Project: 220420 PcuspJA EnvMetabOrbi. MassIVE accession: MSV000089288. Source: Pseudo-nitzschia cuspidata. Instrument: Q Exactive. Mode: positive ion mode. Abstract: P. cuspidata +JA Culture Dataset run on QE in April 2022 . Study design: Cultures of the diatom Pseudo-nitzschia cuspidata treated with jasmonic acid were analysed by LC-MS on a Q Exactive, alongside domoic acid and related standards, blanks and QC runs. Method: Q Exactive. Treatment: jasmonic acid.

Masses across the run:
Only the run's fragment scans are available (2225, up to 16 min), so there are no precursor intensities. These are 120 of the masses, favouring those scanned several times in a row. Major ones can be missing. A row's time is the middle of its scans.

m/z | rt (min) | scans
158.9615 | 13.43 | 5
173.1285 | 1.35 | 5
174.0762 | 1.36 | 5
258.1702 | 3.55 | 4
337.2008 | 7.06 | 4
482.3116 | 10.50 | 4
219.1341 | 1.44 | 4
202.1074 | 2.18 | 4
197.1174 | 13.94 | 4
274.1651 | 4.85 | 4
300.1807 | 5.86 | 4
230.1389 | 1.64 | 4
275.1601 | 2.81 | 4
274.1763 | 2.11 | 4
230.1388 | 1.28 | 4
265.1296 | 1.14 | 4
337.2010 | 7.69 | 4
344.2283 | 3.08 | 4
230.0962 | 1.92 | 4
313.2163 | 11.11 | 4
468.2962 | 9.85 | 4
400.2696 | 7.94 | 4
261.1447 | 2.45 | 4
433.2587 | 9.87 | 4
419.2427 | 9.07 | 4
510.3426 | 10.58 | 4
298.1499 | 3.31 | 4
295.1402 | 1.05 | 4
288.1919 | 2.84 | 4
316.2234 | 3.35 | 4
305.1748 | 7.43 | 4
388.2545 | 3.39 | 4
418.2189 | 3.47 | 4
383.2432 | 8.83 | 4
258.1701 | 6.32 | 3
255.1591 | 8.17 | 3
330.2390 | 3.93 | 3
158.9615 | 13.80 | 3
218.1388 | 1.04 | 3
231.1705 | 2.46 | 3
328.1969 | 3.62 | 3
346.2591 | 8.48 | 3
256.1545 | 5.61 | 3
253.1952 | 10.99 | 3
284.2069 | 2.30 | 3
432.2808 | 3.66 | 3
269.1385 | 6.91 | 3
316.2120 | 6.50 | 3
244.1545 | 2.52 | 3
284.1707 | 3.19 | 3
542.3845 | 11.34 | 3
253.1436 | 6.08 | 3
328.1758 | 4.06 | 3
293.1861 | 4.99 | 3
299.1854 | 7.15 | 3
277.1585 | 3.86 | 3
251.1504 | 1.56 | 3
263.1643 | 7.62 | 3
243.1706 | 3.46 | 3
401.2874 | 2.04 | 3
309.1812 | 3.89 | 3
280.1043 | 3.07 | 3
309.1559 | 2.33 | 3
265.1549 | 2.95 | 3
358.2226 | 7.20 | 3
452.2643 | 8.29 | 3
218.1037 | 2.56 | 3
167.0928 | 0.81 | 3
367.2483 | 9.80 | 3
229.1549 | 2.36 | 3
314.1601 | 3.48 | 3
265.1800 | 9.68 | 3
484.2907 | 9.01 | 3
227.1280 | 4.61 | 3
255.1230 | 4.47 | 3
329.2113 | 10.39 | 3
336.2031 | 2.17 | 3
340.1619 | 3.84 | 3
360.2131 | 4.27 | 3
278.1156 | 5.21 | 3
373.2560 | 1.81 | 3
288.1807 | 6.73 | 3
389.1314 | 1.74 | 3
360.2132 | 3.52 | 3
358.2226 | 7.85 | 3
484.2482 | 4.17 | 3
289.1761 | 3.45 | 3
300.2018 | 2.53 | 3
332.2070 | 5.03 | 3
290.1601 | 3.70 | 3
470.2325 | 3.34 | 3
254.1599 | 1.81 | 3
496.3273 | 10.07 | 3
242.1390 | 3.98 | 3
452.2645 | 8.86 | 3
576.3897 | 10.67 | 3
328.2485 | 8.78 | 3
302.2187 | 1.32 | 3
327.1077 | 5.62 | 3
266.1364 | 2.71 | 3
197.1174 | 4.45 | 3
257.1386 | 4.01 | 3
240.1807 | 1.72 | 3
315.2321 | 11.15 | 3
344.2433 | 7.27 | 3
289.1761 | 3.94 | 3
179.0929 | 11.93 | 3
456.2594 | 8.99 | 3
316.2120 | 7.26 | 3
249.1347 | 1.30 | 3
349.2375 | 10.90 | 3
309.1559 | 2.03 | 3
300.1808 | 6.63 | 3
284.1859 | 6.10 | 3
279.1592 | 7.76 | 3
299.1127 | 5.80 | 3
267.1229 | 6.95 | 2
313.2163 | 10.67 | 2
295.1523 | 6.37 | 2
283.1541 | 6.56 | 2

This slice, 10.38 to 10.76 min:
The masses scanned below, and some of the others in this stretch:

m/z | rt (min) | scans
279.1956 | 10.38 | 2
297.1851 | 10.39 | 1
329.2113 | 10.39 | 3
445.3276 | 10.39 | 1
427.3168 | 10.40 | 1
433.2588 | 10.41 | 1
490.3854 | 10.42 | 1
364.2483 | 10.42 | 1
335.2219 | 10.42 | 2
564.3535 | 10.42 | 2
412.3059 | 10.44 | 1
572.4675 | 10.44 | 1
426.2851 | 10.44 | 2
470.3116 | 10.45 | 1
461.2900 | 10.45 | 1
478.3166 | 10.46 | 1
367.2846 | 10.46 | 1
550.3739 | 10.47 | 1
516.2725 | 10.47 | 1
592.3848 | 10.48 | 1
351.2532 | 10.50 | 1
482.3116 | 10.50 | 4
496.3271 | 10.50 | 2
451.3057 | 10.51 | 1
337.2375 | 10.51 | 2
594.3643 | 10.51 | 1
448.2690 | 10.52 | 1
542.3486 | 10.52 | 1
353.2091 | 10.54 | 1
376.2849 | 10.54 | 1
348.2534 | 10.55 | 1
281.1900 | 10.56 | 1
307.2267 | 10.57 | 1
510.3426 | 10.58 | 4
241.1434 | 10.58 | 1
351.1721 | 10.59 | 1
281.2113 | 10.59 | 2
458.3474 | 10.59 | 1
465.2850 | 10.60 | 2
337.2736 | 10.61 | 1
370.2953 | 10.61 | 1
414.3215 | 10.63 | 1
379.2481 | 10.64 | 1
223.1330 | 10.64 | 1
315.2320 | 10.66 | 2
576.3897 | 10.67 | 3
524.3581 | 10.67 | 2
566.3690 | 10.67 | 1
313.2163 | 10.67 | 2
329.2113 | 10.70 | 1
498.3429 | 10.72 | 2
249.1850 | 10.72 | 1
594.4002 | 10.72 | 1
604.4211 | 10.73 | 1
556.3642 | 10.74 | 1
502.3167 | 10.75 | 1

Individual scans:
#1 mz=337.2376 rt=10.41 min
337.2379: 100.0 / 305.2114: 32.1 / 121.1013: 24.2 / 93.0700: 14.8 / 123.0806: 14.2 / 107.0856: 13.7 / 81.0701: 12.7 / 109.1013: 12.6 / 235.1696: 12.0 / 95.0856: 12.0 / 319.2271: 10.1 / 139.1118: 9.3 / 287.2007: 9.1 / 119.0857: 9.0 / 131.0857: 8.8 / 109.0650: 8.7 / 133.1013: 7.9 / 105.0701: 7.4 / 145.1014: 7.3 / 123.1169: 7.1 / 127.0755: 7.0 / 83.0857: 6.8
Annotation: Ion formula C20H33O4+; adduct and structure open. (p = 1.00).
Assigned peaks: 81.0701 C6H9+ | 83.0857 C6H11+ | 93.0700 C7H9+ | 95.0856 C7H11+ | 105.0701 C8H9+ | 107.0856 C8H11+ | 109.0650 C7H9O+ | 109.1013 C8H13+ | 119.0857 C9H11+ | 123.1169 C9H15+ | 127.0755 C7H11O2+ | 139.1118 C9H15O+ | 145.1014 C11H13+ | 235.1696 C15H23O2+ | 287.2007 C19H27O2+ | 305.2114 C19H29O3+ (loss of CH4O) | 319.2271 C20H31O3+ (loss of H2O) | 337.2379 precursor

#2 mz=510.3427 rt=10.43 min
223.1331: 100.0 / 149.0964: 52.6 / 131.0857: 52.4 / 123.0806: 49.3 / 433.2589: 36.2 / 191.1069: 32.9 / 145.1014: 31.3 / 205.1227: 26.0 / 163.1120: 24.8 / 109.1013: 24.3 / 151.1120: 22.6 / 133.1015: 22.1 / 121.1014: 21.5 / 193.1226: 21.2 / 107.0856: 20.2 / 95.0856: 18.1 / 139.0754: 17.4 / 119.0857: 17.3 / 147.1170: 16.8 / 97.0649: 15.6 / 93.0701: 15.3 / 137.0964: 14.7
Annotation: Likely formula C28H44O7 ([M+NH4]+, ion C28H48NO7+). (p = 0.90).
Assigned peaks: 93.0701 C7H9+ | 95.0856 C7H11+ | 97.0649 C6H9O+ | 107.0856 C8H11+ | 109.1013 C8H13+ | 119.0857 C9H11+ | 137.0964 C9H13O+ | 139.0754 C8H11O2+ | 145.1014 C11H13+ | 147.1170 C11H15+ | 149.0964 C10H13O+ | 151.1120 C10H15O+ | 163.1120 C11H15O+ | 191.1069 C12H15O2+ | 193.1226 C12H17O2+ | 205.1227 C13H17O2+ | 223.1331 C13H19O3+ | 433.2589 C25H37O6+

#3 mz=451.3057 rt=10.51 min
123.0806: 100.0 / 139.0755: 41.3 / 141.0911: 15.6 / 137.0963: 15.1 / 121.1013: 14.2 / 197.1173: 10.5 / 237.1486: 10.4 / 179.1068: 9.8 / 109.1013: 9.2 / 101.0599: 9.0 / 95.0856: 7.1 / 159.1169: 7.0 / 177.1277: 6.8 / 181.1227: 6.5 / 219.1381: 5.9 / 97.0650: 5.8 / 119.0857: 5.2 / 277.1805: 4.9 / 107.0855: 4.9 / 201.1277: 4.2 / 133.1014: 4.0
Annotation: Best ion formula, uncertain: C26H43O6+. (p = 0.61).
Assigned peaks: 95.0856 C7H11+ | 97.0650 C6H9O+ | 101.0599 C5H9O2+ | 107.0855 C8H11+ | 109.1013 C8H13+ | 119.0857 C9H11+ | 137.0963 C9H13O+ | 139.0755 C8H11O2+ | 141.0911 C8H13O2+ | 159.1169 C12H15+ | 177.1277 C12H17O+ | 179.1068 C11H15O2+ | 181.1227 C11H17O2+ | 197.1173 C11H17O3+ | 201.1277 C14H17O+ | 219.1381 C14H19O2+ | 237.1486 C14H21O3+ | 277.1805 C17H25O3+

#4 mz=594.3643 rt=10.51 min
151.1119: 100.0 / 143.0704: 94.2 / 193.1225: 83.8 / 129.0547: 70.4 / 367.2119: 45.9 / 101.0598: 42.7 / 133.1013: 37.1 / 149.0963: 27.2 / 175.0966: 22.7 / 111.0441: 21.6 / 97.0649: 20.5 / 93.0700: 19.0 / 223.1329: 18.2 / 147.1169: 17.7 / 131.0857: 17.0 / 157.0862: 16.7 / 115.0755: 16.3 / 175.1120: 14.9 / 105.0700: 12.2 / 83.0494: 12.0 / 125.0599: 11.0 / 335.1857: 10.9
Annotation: Best ion formula, uncertain: C32H52NO9+. (p = 0.81).
Assigned peaks: 83.0494 C5H7O+ | 93.0700 C7H9+ | 97.0649 C6H9O+ | 101.0598 C5H9O2+ | 105.0700 C8H9+ | 111.0441 C6H7O2+ | 115.0755 C6H11O2+ | 125.0599 C7H9O2+ | 129.0547 C6H9O3+ | 143.0704 C7H11O3+ | 147.1169 C11H15+ | 149.0963 C10H13O+ | 151.1119 C10H15O+ | 157.0862 C8H13O3+ | 175.0966 C8H15O4+ | 175.1120 C12H15O+ | 193.1225 C12H17O2+ | 223.1329 C13H19O3+ | 335.1857 C19H27O5+ | 367.2119 C20H31O6+

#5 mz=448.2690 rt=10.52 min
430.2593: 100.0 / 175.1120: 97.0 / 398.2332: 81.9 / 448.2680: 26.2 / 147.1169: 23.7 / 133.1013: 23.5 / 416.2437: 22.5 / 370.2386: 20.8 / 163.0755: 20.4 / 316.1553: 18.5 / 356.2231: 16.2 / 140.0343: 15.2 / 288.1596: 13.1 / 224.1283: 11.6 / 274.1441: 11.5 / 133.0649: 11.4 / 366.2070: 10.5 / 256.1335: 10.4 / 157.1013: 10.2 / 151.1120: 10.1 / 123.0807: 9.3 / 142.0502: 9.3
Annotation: Ion formula C25H38NO6+; adduct and structure open. (p = 0.98).
Assigned peaks: 133.0649 C9H9O+ | 140.0343 C6H6NO3+ | 142.0502 C6H8NO3+ | 147.1169 C11H15+ | 151.1120 C10H15O+ | 157.1013 C12H13+ | 163.0755 C10H11O2+ | 175.1120 C12H15O+ | 224.1283 C12H18NO3+ | 256.1335 C16H18NO2+ | 274.1441 C16H20NO3+ | 288.1596 C17H22NO3+ | 316.1553 C18H22NO4+ | 356.2231 C22H30NO3+ (loss of C3H8O3) | 366.2070 C23H28NO3+ | 370.2386 C23H32NO3+ (loss of C2H6O3) | 398.2332 C24H32NO4+ | 416.2437 C24H34NO5+ (loss of CH4O) | 430.2593 C25H36NO5+ (loss of H2O) | 448.2680 precursor

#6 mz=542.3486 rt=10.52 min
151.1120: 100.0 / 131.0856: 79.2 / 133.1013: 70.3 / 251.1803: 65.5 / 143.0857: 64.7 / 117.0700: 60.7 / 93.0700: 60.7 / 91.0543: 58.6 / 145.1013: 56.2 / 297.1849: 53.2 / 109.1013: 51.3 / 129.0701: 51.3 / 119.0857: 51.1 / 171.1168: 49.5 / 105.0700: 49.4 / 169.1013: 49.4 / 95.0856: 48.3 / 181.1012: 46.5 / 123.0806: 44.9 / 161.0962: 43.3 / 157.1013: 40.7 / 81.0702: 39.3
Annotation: Candidate ion formulas, none certain: C32H48NO6+, score 0.61. Under C32H48NO6+: assigned product ions: 297.1849 C20H25O2+, 251.1803 C19H23+, 181.1012 C14H13+, 171.1168 C13H15+, 169.1013 C13H13+, 161.0962 C11H13O+, 157.1013 C12H13+, 151.1120 C10H15O+, 145.1013 C11H13+, 143.0857 C11H11+, 129.0701 C10H9+, 119.0857 C9H11+, 117.0700 C9H9+, 109.1013 C8H13+, 105.0700 C8H9+, 95.0856 C7H11+, 93.0700 C7H9+, 91.0543 C7H7+, 81.0702 C6H9+. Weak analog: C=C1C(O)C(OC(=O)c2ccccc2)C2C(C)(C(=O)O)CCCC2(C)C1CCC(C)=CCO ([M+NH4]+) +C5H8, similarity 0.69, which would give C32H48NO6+.

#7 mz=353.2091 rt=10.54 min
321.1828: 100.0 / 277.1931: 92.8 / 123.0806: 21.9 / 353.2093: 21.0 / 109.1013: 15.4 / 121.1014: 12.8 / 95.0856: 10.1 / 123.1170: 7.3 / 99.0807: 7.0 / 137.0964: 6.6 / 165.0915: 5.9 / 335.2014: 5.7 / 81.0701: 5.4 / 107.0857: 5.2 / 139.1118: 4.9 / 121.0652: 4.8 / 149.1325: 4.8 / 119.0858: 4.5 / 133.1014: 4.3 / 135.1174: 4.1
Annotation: Best ion formula, uncertain: C21H30NaO3+. (p = 0.72).
Assigned peaks: 81.0701 C6H9+ | 95.0856 C7H11+ | 99.0807 C6H11O+ | 107.0857 C8H11+ | 109.1013 C8H13+ | 119.0858 C9H11+ | 121.0652 C8H9O+ | 123.1170 C9H15+ | 135.1174 C10H15+ | 137.0964 C9H13O+ | 139.1118 C9H15O+ | 149.1325 C11H17+ | 165.0915 C10H13O2+ | 321.1828 C20H26NaO2+ (loss of CH4O) | 353.2093 precursor

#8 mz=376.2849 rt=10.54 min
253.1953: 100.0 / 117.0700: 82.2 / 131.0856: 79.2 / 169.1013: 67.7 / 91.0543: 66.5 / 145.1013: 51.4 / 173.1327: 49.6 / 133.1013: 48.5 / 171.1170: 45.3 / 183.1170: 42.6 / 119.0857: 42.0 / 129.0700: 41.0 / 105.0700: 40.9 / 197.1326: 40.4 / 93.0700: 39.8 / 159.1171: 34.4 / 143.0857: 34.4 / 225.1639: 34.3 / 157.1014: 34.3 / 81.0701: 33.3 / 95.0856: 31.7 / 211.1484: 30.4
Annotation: Ion formula C23H38NO3+; adduct and structure open. (p = 0.99).
Assigned peaks: 81.0701 C6H9+ | 91.0543 C7H7+ | 93.0700 C7H9+ | 95.0856 C7H11+ | 105.0700 C8H9+ | 117.0700 C9H9+ | 119.0857 C9H11+ | 129.0700 C10H9+ | 143.0857 C11H11+ | 145.1013 C11H13+ | 157.1014 C12H13+ | 159.1171 C12H15+ | 169.1013 C13H13+ | 171.1170 C13H15+ | 173.1327 C13H17+ | 183.1170 C14H15+ | 197.1326 C15H17+

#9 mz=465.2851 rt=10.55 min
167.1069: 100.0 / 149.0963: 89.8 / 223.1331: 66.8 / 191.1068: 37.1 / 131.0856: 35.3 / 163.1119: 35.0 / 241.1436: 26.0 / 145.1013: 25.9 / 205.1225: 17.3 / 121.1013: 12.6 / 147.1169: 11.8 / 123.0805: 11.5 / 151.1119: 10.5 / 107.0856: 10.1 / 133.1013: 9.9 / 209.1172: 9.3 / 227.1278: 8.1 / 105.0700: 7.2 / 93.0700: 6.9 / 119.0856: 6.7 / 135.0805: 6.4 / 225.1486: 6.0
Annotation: Ion formula C26H41O7+; adduct and structure open. (p = 0.97).
Assigned peaks: 93.0700 C7H9+ | 105.0700 C8H9+ | 107.0856 C8H11+ | 119.0856 C9H11+ | 135.0805 C9H11O+ | 145.1013 C11H13+ | 147.1169 C11H15+ | 149.0963 C10H13O+ | 151.1119 C10H15O+ | 163.1119 C11H15O+ | 167.1069 C10H15O2+ | 191.1068 C12H15O2+ | 205.1225 C13H17O2+ | 209.1172 C12H17O3+ | 223.1331 C13H19O3+ | 225.1486 C13H21O3+ | 227.1278 C12H19O4+ | 241.1436 C13H21O4+

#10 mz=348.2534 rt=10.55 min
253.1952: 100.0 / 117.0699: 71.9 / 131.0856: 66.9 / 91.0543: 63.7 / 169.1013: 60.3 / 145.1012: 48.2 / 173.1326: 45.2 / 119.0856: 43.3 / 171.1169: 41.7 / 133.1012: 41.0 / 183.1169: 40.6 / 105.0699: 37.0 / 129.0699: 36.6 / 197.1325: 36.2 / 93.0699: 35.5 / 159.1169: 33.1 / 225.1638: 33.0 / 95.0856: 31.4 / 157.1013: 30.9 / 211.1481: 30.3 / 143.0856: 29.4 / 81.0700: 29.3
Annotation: Likely formula C21H30O3 ([M+NH4]+, ion C21H34NO3+). (p = 0.86).
Assigned peaks: 81.0700 C6H9+ | 91.0543 C7H7+ | 93.0699 C7H9+ | 95.0856 C7H11+ | 105.0699 C8H9+ | 117.0699 C9H9+ | 119.0856 C9H11+ | 129.0699 C10H9+ | 143.0856 C11H11+ | 145.1012 C11H13+ | 157.1013 C12H13+ | 159.1169 C12H15+ | 169.1013 C13H13+ | 171.1169 C13H15+ | 173.1326 C13H17+ | 183.1169 C14H15+ | 253.1952 C19H25+

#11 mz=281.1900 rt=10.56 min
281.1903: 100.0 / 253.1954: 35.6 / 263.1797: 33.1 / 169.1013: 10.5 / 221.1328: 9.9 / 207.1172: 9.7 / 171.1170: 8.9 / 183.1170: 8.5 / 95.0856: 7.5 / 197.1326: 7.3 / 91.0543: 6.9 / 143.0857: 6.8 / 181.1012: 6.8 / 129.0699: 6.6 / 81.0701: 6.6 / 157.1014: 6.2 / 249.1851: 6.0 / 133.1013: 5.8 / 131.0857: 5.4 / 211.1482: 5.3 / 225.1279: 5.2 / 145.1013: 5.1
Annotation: Ion formula C20H25O+; adduct and structure open. (p = 1.00).
Assigned peaks: 81.0701 C6H9+ | 91.0543 C7H7+ | 95.0856 C7H11+ | 129.0699 C10H9+ | 143.0857 C11H11+ | 145.1013 C11H13+ | 157.1014 C12H13+ | 169.1013 C13H13+ | 171.1170 C13H15+ | 181.1012 C14H13+ | 183.1170 C14H15+ (loss of C6H10O) | 197.1326 C15H17+ (loss of C5H8O) | 207.1172 C16H15+ (loss of C4H10O) | 211.1482 C16H19+ (loss of C4H6O) | 221.1328 C17H17+ (loss of C3H8O) | 225.1279 C16H17O+ (loss of C4H8) | 253.1954 C19H25+ (loss of CO) | 263.1797 C20H23+ (loss of H2O) | 281.1903 precursor

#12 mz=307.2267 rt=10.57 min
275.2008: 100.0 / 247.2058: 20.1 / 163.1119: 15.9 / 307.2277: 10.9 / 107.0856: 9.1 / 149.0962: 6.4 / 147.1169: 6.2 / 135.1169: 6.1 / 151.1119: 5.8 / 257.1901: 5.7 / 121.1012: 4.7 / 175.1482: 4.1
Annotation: Likely formula C19H30O3 ([M+H]+, ion C19H31O3+). (p = 0.92).
Assigned peaks: 107.0856 C8H11+ | 135.1169 C10H15+ | 147.1169 C11H15+ | 149.0962 C10H13O+ | 151.1119 C10H15O+ | 163.1119 C11H15O+ | 175.1482 C13H19+ | 247.2058 C17H27O+ (loss of C2H4O2) | 257.1901 C18H25O+ | 275.2008 C18H27O2+ (loss of CH4O) | 307.2277 precursor

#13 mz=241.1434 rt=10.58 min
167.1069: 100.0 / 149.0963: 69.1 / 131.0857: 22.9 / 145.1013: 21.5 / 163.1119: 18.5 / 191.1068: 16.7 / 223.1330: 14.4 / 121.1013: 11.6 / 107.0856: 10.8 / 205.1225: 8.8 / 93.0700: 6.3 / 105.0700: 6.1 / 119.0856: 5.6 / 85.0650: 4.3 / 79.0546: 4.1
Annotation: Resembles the [M+H]+ spectrum of Methyl jasmonate (CCC=CCC1C(=O)CCC1CC(=O)OC, m/z 225.1485); the precursor differs by +O. (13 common, 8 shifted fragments) That gives C13H20O4 ([M+H]+). The scaffold is a hypothesis.
Assigned peaks: 93.0700 C7H9+ | 105.0700 C8H9+ | 107.0856 C8H11+ | 119.0856 C9H11+ | 149.0963 C10H13O+ (loss of C3H8O3) | 163.1119 C11H15O+ (loss of C2H6O3) | 167.1069 C10H15O2+ (loss of C3H6O2) | 191.1068 C12H15O2+ | 223.1330 C13H19O3+ (loss of H2O)

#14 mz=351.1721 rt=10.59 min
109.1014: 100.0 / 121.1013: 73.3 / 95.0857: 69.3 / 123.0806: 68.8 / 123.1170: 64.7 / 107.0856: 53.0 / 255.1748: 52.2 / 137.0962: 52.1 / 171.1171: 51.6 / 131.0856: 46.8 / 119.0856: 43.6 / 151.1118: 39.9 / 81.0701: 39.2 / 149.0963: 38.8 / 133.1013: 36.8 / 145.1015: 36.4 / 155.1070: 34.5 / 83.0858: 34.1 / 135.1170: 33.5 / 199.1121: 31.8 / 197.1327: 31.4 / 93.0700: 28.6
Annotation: Best ion formula, uncertain: C21H28KO2+. Another ion of the same compound would help confirm this. (p = 0.85).
Assigned peaks: 81.0701 C6H9+ | 83.0858 C6H11+ | 93.0700 C7H9+ | 95.0857 C7H11+ | 107.0856 C8H11+ | 109.1014 C8H13+ | 119.0856 C9H11+ | 123.1170 C9H15+ | 135.1170 C10H15+ | 137.0962 C9H13O+ | 145.1015 C11H13+ | 149.0963 C10H13O+ | 151.1118 C10H15O+ | 155.1070 C9H15O2+ | 171.1171 C13H15+ | 197.1327 C15H17+ | 199.1121 C14H15O+ | 255.1748 C18H23O+ (loss of C3H5KO)

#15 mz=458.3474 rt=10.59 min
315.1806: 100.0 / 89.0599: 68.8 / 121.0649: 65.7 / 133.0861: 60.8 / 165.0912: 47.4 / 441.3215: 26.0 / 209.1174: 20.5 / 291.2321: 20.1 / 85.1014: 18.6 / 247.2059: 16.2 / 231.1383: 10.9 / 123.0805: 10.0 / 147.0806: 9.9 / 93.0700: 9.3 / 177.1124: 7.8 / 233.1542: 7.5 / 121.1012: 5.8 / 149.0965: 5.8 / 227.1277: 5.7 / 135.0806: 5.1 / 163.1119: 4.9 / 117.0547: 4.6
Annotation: Likely formula C25H44O6 ([M+NH4]+, ion C25H48NO6+). (p = 0.99).
Structure candidates for C25H44O6 [M+NH4]+, most likely first: 0.28 CCCCCCC(C)(C)c1ccc(OCCOCCOCCOCCOCCO)cc1 | 0.14 CCCCCCCCCc1ccc(OCCOCCOCCOCCOCCO)cc1 | 0.58 not listed
Assigned peaks: 85.1014 C6H13+ | 93.0700 C7H9+ | 117.0547 C5H9O3+ | 121.0649 C8H9O+ | 135.0806 C9H11O+ | 147.0806 C10H11O+ | 149.0965 C10H13O+ | 163.1119 C11H15O+ | 165.0912 C10H13O2+ | 209.1174 C12H17O3+ | 227.1277 C12H19O4+ | 231.1383 C15H19O2+ | 233.1542 C15H21O2+ | 247.2059 C17H27O+ | 315.1806 C16H27O6+ | 441.3215 C25H45O6+ (loss of NH3)

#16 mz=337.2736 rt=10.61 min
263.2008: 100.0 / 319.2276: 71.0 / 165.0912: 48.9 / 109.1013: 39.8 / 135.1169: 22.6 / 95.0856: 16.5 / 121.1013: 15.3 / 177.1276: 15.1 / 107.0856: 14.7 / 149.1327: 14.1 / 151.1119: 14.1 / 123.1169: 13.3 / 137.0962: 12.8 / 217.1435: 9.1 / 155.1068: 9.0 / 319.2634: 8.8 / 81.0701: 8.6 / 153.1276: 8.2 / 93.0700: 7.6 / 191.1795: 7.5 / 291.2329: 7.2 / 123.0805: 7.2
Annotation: Best ion formula, uncertain: C21H37O3+. (p = 0.87).
Assigned peaks: 81.0701 C6H9+ | 93.0700 C7H9+ | 95.0856 C7H11+ | 107.0856 C8H11+ | 109.1013 C8H13+ | 123.1169 C9H15+ | 135.1169 C10H15+ | 137.0962 C9H13O+ | 149.1327 C11H17+ | 151.1119 C10H15O+ | 153.1276 C10H17O+ | 155.1068 C9H15O2+ | 165.0912 C10H13O2+ | 177.1276 C12H17O+ | 191.1795 C14H23+ | 263.2008 C17H27O2+ (loss of C4H10O) | 291.2329 C19H31O2+ (loss of C2H6O) | 319.2634 C21H35O2+ (loss of H2O)

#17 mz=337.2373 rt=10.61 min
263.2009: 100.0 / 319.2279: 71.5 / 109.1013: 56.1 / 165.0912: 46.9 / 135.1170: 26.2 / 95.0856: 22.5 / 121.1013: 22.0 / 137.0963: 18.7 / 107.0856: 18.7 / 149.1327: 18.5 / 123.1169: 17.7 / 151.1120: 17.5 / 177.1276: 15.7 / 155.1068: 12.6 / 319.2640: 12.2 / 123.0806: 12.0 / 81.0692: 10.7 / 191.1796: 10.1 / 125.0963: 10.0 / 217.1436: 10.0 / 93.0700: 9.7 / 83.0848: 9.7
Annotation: Ion formula C20H33O4+; adduct and structure open. (p = 1.00).
Assigned peaks: 81.0692 C6H9+ | 83.0848 C6H11+ | 93.0700 C7H9+ | 95.0856 C7H11+ | 107.0856 C8H11+ | 109.1013 C8H13+ | 123.1169 C9H15+ | 125.0963 C8H13O+ | 135.1170 C10H15+ | 137.0963 C9H13O+ | 149.1327 C11H17+ | 151.1120 C10H15O+ | 155.1068 C9H15O2+ | 165.0912 C10H13O2+ | 177.1276 C12H17O+ | 191.1796 C14H23+ | 217.1436 C11H21O4+ | 263.2009 C17H27O2+ (loss of C3H6O2) | 319.2279 C20H31O3+ (loss of H2O)

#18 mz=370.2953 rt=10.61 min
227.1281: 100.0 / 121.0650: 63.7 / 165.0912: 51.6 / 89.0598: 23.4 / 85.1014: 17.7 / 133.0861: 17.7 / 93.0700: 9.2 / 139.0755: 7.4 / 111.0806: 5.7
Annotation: Likely formula C21H36O4 ([M+NH4]+, ion C21H40NO4+). (p = 0.98). Likely class: Phenol ethers.
Structure candidates for C21H36O4 [M+NH4]+, most likely first: 0.29 CCCCCCC(C)(C)c1ccc(OCCOCCOCCO)cc1 | 0.71 not listed
Assigned peaks: 85.1014 C6H13+ | 93.0700 C7H9+ | 111.0806 C7H11O+ | 121.0650 C8H9O+ | 139.0755 C8H11O2+ | 165.0912 C10H13O2+ | 227.1281 C12H19O4+

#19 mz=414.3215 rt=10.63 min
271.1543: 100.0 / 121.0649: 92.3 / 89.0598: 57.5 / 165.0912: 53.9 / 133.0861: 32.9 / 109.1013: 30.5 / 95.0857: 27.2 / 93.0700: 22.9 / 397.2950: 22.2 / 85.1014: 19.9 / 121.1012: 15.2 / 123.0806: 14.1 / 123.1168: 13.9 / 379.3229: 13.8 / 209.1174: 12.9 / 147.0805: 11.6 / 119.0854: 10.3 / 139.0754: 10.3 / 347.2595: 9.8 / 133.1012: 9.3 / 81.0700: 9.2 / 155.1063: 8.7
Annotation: Ion formula C23H44NO5+; adduct and structure open. (p = 1.00).
Assigned peaks: 81.0700 C6H9+ | 85.1014 C6H13+ | 93.0700 C7H9+ | 95.0857 C7H11+ | 109.1013 C8H13+ | 119.0854 C9H11+ | 121.0649 C8H9O+ | 123.1168 C9H15+ | 139.0754 C8H11O2+ | 147.0805 C10H11O+ | 155.1063 C9H15O2+ | 165.0912 C10H13O2+ | 209.1174 C12H17O3+ | 271.1543 C14H23O5+ | 347.2595 C22H35O3+ | 397.2950 C23H41O5+ (loss of NH3)

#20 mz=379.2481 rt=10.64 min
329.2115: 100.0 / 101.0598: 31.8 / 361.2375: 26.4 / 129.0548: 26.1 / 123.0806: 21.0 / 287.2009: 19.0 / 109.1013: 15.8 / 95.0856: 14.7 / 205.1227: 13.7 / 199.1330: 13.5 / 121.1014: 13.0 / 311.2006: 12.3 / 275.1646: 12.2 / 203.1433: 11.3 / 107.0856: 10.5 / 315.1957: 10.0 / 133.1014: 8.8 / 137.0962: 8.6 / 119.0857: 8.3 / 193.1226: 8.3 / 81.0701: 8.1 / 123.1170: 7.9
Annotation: Ion formula C22H35O5+; adduct and structure open. (p = 0.99).
Assigned peaks: 81.0701 C6H9+ | 95.0856 C7H11+ | 101.0598 C5H9O2+ | 107.0856 C8H11+ | 109.1013 C8H13+ | 119.0857 C9H11+ | 123.1170 C9H15+ | 129.0548 C6H9O3+ | 137.0962 C9H13O+ | 193.1226 C12H17O2+ | 199.1330 C11H19O3+ | 203.1433 C14H19O+ | 205.1227 C13H17O2+ | 275.1646 C17H23O3+ | 287.2009 C19H27O2+ (loss of C3H8O3) | 311.2006 C21H27O2+ | 315.1957 C20H27O3+ | 329.2115 C21H29O3+ | 361.2375 C22H33O4+ (loss of H2O)

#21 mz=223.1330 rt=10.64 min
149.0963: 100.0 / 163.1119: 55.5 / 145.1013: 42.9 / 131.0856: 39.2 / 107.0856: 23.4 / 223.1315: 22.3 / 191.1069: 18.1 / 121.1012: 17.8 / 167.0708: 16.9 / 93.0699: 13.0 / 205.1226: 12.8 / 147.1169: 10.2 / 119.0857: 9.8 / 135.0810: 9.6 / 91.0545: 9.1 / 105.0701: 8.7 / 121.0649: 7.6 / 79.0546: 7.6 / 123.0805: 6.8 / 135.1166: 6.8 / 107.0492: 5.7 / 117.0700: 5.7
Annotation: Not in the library, but it fragments like Methyl jasmonate (CCC=CCC1C(=O)CCC1CC(=O)OC) offset by -2.0157 = -H2. 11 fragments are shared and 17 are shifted. That gives C13H18O3 ([M+H]+). Probably two fewer hydrogens (one more ring or double bond); the site is not known. The formula is firmer than the structure.
Assigned peaks: 79.0546 C6H7+ | 91.0545 C7H7+ | 93.0699 C7H9+ | 105.0701 C8H9+ | 107.0492 C7H7O+ | 107.0856 C8H11+ | 117.0700 C9H9+ | 119.0857 C9H11+ | 121.0649 C8H9O+ | 145.1013 C11H13+ (loss of C2H6O3) | 147.1169 C11H15+ (loss of C2H4O3) | 149.0963 C10H13O+ (loss of C3H6O2) | 163.1119 C11H15O+ (loss of C2H4O2) | 167.0708 C9H11O3+ (loss of C4H8) | 191.1069 C12H15O2+ (loss of CH4O) | 205.1226 C13H17O2+ (loss of H2O) | 223.1315 precursor

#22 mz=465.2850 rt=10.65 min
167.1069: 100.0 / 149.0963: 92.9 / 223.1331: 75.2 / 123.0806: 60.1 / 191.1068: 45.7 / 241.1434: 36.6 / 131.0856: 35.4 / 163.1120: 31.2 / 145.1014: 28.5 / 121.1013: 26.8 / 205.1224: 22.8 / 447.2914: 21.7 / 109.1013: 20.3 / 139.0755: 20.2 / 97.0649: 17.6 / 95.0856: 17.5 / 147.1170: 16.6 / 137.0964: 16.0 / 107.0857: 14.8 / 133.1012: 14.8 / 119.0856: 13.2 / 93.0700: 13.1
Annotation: Ion formula C26H41O7+; adduct and structure open. (p = 0.97).
Assigned peaks: 93.0700 C7H9+ | 95.0856 C7H11+ | 97.0649 C6H9O+ | 107.0857 C8H11+ | 109.1013 C8H13+ | 119.0856 C9H11+ | 137.0964 C9H13O+ | 139.0755 C8H11O2+ | 145.1014 C11H13+ | 147.1170 C11H15+ | 149.0963 C10H13O+ | 163.1120 C11H15O+ | 167.1069 C10H15O2+ | 191.1068 C12H15O2+ | 205.1224 C13H17O2+ | 223.1331 C13H19O3+ | 241.1434 C13H21O4+

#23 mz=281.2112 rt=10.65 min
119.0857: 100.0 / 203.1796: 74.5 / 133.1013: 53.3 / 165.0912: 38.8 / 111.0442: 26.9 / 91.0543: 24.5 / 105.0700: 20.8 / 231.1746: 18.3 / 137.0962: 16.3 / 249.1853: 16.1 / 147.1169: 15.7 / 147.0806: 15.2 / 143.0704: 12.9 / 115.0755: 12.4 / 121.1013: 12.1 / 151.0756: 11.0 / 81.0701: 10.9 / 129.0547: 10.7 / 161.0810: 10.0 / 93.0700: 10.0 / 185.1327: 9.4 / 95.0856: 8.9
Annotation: Ion formula C17H29O3+; adduct and structure open. (p = 0.99).
Assigned peaks: 81.0701 C6H9+ | 91.0543 C7H7+ | 93.0700 C7H9+ | 95.0856 C7H11+ | 105.0700 C8H9+ | 111.0442 C6H7O2+ | 115.0755 C6H11O2+ | 119.0857 C9H11+ | 129.0547 C6H9O3+ | 137.0962 C9H13O+ | 143.0704 C7H11O3+ | 147.0806 C10H11O+ | 147.1169 C11H15+ | 151.0756 C9H11O2+ | 165.0912 C10H13O2+ | 185.1327 C14H17+ | 203.1796 C15H23+ (loss of C2H6O3) | 231.1746 C16H23O+ | 249.1853 C16H25O2+ (loss of CH4O)

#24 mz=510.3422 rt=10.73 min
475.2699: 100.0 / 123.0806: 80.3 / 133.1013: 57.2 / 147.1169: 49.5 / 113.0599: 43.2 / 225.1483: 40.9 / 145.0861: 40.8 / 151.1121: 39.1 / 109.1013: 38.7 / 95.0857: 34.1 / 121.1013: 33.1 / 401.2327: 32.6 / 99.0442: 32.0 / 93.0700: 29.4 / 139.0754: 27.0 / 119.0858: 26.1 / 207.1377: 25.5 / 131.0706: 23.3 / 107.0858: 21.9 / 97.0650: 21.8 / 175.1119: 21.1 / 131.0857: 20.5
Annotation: Likely formula C28H44O7 ([M+NH4]+, ion C28H48NO7+). This scan alone may not settle the call. (p = 0.86).
Assigned peaks: 93.0700 C7H9+ | 95.0857 C7H11+ | 97.0650 C6H9O+ | 99.0442 C5H7O2+ | 107.0858 C8H11+ | 109.1013 C8H13+ | 113.0599 C6H9O2+ | 119.0858 C9H11+ | 131.0706 C6H11O3+ | 139.0754 C8H11O2+ | 145.0861 C7H13O3+ | 147.1169 C11H15+ | 151.1121 C10H15O+ | 175.1119 C12H15O+ | 207.1377 C13H19O2+ | 225.1483 C13H21O3+

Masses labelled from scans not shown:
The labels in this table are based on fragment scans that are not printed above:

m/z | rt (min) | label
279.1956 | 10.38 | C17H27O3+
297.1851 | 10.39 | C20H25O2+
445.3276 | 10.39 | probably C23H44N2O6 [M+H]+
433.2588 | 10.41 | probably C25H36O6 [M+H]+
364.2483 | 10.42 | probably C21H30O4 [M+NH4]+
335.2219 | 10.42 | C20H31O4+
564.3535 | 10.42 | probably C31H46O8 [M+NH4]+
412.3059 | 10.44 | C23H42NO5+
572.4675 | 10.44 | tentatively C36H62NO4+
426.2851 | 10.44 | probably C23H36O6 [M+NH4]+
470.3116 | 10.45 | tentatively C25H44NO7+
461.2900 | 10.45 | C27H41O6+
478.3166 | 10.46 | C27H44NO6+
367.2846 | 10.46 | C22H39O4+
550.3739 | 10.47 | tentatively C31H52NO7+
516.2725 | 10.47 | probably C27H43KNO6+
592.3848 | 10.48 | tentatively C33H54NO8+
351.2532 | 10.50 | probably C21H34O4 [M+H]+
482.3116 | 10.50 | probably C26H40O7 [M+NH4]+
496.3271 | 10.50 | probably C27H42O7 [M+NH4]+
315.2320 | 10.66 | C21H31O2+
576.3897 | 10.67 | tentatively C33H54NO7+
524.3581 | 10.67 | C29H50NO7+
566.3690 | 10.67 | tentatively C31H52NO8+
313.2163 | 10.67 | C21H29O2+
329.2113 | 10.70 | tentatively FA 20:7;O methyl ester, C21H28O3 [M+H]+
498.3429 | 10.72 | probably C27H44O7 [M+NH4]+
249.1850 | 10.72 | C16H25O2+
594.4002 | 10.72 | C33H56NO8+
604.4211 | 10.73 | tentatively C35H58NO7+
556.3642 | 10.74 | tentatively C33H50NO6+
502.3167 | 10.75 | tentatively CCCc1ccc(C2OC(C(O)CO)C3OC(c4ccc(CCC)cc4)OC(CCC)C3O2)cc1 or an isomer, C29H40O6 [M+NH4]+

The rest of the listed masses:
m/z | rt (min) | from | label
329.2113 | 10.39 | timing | probably [M+H-H2O]+ of the molecule that gives 364.2483 (C21H30O4)
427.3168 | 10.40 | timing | probably [M+H-H2O]+ of the molecule that gives 445.3276 (C23H44N2O6)
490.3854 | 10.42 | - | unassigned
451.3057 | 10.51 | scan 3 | tentatively C26H43O6+
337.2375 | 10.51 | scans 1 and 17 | C20H33O4+
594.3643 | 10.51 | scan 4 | tentatively C32H52NO9+
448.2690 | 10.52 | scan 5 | C25H38NO6+
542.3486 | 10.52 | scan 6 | unassigned
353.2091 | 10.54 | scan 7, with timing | probably [M+Na]+ of the molecule that gives 348.2534 (C21H30O3)
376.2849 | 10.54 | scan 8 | C23H38NO3+
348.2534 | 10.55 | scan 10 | probably C21H30O3 [M+NH4]+
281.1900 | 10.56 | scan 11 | C20H25O+
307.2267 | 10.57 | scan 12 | probably C19H30O3 [M+H]+
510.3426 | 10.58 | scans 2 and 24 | probably C28H44O7 [M+NH4]+
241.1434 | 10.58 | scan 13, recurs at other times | probably C13H20O4 [M+H]+ (perhaps background, or a peak's tail)
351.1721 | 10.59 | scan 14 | tentatively C21H28KO2+
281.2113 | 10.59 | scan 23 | C17H29O3+
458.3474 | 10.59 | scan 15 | probably C25H44O6 [M+NH4]+
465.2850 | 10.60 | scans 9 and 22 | C26H41O7+
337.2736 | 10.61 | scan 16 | tentatively C21H37O3+
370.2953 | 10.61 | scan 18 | probably C21H36O4 [M+NH4]+
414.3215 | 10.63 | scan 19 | C23H44NO5+
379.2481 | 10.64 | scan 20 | C22H35O5+
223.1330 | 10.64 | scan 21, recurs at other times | probably C13H18O3 [M+H]+ (perhaps background, or a peak's tail)

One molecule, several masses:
- At 10.39 min, 2 masses probably come from one molecule, C23H44N2O6: 445.3276 [M+H]+ and 427.3168 [M+H-H2O]+.
- At 10.42 min, 2 masses probably come from one molecule, C21H30O4: 364.2483 [M+NH4]+ and 329.2113 [M+H-H2O]+.
- At 10.55 min, 2 masses probably come from one molecule, C21H30O3: 348.2534 [M+NH4]+ and 353.2091 [M+Na]+.